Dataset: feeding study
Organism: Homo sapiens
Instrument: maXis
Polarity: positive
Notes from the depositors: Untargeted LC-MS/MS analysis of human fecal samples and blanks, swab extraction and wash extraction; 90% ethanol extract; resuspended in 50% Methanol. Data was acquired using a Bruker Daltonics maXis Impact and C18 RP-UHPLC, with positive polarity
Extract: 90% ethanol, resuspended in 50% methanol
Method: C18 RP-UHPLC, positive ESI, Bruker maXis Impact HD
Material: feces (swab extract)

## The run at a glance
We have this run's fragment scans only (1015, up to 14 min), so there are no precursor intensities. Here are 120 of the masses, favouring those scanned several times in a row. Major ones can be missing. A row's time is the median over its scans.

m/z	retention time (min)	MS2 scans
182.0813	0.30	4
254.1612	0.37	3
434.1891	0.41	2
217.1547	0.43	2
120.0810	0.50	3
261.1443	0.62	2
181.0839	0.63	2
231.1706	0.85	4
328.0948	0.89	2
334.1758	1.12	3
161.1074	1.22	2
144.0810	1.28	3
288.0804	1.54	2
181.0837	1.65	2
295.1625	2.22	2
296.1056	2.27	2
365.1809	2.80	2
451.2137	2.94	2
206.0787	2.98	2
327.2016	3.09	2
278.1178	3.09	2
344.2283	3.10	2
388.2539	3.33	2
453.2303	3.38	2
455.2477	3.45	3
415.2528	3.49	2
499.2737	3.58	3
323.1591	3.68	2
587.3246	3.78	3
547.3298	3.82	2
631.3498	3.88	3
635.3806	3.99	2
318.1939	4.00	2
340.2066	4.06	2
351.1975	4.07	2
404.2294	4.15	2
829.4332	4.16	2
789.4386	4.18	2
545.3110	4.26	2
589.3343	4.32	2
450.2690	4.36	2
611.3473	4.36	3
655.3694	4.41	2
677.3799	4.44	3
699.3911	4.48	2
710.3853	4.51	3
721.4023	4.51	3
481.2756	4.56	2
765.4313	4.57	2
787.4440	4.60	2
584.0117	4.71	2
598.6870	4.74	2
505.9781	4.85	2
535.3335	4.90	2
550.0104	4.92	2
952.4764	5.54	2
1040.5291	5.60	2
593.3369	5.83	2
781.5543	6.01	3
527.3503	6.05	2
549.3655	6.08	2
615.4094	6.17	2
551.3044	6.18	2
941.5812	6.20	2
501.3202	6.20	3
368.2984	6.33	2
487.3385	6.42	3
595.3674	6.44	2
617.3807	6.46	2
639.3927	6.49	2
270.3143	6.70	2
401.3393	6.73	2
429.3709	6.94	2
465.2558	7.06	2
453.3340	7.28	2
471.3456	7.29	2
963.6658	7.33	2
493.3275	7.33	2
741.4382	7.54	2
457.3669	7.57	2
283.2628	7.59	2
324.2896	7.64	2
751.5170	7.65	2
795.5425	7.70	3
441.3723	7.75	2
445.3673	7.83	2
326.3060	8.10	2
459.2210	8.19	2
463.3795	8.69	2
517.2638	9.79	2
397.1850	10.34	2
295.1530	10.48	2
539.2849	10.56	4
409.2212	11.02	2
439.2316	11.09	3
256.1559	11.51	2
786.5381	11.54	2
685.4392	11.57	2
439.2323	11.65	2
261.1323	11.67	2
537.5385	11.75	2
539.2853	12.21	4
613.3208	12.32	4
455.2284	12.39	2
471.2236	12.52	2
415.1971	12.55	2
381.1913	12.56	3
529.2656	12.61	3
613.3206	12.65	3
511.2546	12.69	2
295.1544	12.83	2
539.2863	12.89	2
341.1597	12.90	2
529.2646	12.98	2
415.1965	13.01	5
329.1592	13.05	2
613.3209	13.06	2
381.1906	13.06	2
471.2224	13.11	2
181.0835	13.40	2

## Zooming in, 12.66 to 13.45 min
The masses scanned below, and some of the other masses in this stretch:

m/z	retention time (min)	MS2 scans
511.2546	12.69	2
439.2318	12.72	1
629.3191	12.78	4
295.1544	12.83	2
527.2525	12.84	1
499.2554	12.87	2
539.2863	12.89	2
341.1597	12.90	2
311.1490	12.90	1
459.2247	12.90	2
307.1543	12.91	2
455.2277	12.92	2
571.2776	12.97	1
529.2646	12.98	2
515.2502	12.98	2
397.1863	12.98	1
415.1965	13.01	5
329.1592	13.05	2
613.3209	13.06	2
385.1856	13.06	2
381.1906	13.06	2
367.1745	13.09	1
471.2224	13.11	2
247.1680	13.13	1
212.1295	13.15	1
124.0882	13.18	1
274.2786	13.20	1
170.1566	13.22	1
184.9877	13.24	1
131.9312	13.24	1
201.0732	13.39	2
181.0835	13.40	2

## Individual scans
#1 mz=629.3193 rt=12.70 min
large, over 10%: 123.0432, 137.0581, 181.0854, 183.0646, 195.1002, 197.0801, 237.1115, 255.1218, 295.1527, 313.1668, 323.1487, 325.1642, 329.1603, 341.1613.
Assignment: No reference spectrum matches. Tentative formulas, best first: C31H49O13+, score 0.13.

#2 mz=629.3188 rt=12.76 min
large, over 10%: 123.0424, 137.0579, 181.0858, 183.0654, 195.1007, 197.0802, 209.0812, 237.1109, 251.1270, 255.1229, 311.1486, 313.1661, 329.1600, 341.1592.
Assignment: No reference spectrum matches. Tentative formulas, best first: C31H49O13+, score 0.28.

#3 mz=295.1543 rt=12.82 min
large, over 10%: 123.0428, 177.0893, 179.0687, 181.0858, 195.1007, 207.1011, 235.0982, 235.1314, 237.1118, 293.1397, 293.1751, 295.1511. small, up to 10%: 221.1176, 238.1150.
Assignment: Ion formula probably C14H24NaO5+. A better scan would help confirm this.
Possible structures for C14H24O5 [M+Na]+ (probability):
- 1,2-bis[(4S)-2,2-dimethyl-1,3-dioxolan-4-yl]but-3-en-2-ol, C=CC(O)(CC1COC(C)(C)O1)C1COC(C)(C)O1 (12%)
- none of these (88%)
Annotated peaks:
- 179.0687 = C8H12NaO3+
- 181.0858 = C10H13O3+
- 221.1176 = C13H17O3+
- 235.1314 = C12H20NaO3+
- 295.1511 = precursor

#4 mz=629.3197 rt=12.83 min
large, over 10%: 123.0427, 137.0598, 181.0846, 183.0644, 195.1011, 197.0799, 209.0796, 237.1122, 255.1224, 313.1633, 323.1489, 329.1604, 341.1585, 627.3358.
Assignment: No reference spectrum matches. Tentative formulas, best first: C31H49O13+, score 0.11.

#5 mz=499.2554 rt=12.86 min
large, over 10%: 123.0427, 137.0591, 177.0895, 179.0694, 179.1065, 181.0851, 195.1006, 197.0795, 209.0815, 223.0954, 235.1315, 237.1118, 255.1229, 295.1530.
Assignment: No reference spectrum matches. Tentative formulas, best first: C25H39O10+, score 0.11.

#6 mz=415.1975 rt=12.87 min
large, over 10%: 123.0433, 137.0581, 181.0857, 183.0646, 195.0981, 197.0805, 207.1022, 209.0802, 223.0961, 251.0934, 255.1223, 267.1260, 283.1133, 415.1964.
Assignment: Ion formula probably C18H32NaO9+. This ion alone may not settle the call.
Annotated peaks:
- 181.0857 = C10H13O3+
- 195.0981 = C9H16NaO3+
- 207.1022 = C12H15O3+
- 283.1133 = C12H20NaO6+
- 415.1964 = precursor

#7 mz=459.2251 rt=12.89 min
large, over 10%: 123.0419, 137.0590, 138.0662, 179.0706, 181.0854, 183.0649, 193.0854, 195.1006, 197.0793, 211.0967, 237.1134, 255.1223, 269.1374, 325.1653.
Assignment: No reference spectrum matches. No formula scored well.

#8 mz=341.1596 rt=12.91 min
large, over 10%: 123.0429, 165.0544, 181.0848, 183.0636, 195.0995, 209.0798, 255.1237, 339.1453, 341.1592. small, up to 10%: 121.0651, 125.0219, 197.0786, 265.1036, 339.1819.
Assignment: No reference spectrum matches. Tentative formulas, best first: C18H21N4O3+, score 0.21. Precursor loses C6H10O4 to 195.0995.

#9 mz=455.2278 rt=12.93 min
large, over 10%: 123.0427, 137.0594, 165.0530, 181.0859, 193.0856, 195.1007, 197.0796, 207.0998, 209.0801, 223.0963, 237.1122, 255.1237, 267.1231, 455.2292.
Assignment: Likely formula C21H36O9 ([M+Na]+, ion C21H36NaO9+).
Annotated peaks:
- 137.0594 = C8H9O2+
- 181.0859 = C10H13O3+
- 255.1237 = C13H19O5+
- 455.2292 = precursor

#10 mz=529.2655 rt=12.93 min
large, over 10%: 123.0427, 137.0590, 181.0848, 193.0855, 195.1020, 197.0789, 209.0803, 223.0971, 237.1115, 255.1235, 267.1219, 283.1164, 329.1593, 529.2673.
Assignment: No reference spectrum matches. Tentative formulas, best first: C26H41O11+, score 0.19.

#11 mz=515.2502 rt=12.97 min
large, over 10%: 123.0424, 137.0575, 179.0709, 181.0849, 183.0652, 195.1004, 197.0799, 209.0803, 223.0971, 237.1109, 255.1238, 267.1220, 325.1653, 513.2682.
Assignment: Ion formula probably C21H35N6O9+. This spectrum alone may not be enough to confirm it.
Annotated peaks:
- 179.0709 = C10H11O3+

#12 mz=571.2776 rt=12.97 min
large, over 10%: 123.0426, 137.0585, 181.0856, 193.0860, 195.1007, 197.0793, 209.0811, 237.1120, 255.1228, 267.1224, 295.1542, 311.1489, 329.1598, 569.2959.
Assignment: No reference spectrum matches. Tentative formulas, best first: C28H43O12+, score 0.12.

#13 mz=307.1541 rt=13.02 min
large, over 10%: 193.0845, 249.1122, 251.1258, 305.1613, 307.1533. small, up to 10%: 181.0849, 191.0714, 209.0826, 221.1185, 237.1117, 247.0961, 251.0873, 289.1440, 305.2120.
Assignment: Ion formula probably C15H24NaO5+. This spectrum alone may not be enough to confirm it.

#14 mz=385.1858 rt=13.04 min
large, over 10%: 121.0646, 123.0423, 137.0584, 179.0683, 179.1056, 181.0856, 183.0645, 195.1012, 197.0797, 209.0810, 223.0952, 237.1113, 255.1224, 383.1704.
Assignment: Ion formula probably C17H30NaO8+.
Annotated peaks:
- 121.0646 = C8H9O+
- 123.0423 = C5H8NaO2+
- 179.0683 = C8H12NaO3+
- 209.0810 = C11H13O4+
- 223.0952 = C10H16NaO4+
- 237.1113 = C11H18NaO4+

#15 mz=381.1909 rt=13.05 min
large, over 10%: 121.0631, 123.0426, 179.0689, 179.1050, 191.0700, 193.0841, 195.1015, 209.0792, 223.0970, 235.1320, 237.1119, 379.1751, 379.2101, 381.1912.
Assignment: Likely formula C18H30O7 ([M+Na]+, ion C18H30NaO7+). A better scan would help confirm this.
Annotated peaks:
- 121.0631 = C6H10NaO+
- 195.1015 = C11H15O3+
- 223.0970 = C12H15O4+
- 381.1912 = precursor

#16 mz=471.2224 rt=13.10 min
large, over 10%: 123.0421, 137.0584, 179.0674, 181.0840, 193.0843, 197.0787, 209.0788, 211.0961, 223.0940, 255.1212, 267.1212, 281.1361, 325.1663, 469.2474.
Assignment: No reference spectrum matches. No formula scored well. Precursor loses C6H10O4 to 325.1663.

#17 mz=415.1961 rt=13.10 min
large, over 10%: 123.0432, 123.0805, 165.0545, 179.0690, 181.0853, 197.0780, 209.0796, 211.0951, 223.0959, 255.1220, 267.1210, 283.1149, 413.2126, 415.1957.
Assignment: Ion formula probably C18H32NaO9+. This ion alone may not settle the call.
Annotated peaks:
- 123.0805 = C8H11O+
- 165.0545 = C9H9O3+
- 197.0780 = C8H14NaO4+
- 267.1210 = C12H20NaO5+
- 283.1149 = C12H20NaO6+
- 415.1957 = precursor

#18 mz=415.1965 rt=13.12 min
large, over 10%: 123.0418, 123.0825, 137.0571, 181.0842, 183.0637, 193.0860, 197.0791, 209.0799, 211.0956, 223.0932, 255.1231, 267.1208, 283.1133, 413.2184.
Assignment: Ion formula probably C18H32NaO9+. This ion alone may not settle the call.
Annotated peaks:
- 123.0418 = C5H8NaO2+
- 137.0571 = C6H10NaO2+
- 193.0860 = C11H13O3+
- 223.0932 = C10H16NaO4+
- 267.1208 = C12H20NaO5+
- 283.1133 = C12H20NaO6+

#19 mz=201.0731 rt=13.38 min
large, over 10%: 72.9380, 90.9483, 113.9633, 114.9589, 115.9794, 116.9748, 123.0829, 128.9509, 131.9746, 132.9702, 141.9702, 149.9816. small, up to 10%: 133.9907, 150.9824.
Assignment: Likely inorganic or metal-containing ion.

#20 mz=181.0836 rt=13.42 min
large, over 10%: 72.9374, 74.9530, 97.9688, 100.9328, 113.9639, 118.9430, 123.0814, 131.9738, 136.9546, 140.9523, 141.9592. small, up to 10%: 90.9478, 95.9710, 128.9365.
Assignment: Likely inorganic or metal-containing ion.

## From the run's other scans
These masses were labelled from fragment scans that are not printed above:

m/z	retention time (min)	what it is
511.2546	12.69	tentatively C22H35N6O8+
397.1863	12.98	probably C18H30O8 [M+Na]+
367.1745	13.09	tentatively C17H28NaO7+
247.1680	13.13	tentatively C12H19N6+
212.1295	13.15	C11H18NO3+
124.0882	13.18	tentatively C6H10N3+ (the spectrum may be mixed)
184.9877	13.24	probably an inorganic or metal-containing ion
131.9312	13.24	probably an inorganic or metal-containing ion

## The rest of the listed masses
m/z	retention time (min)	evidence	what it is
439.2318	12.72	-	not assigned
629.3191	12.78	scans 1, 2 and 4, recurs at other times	not assigned (perhaps background, or a peak's tail)
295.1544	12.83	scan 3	tentatively C14H24NaO5+
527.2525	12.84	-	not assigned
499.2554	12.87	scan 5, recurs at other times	not assigned (perhaps background, or a peak's tail)
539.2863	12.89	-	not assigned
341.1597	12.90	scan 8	not assigned
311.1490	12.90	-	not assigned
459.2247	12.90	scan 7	not assigned
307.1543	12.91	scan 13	tentatively C15H24NaO5+
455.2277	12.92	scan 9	probably C21H36O9 [M+Na]+
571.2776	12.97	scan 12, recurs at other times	not assigned (perhaps background, or a peak's tail)
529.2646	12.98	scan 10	not assigned
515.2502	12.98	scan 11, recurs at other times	tentatively C21H35N6O9+ (perhaps background, or a peak's tail)
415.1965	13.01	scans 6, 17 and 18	tentatively C18H32NaO9+
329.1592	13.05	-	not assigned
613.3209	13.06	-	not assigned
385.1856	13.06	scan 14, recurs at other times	tentatively C17H30NaO8+ (perhaps background, or a peak's tail)
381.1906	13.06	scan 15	probably C18H30O7 [M+Na]+
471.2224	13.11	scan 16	not assigned
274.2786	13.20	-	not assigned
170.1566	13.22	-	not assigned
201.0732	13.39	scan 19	probably an inorganic or metal-containing ion
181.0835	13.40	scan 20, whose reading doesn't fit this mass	not assigned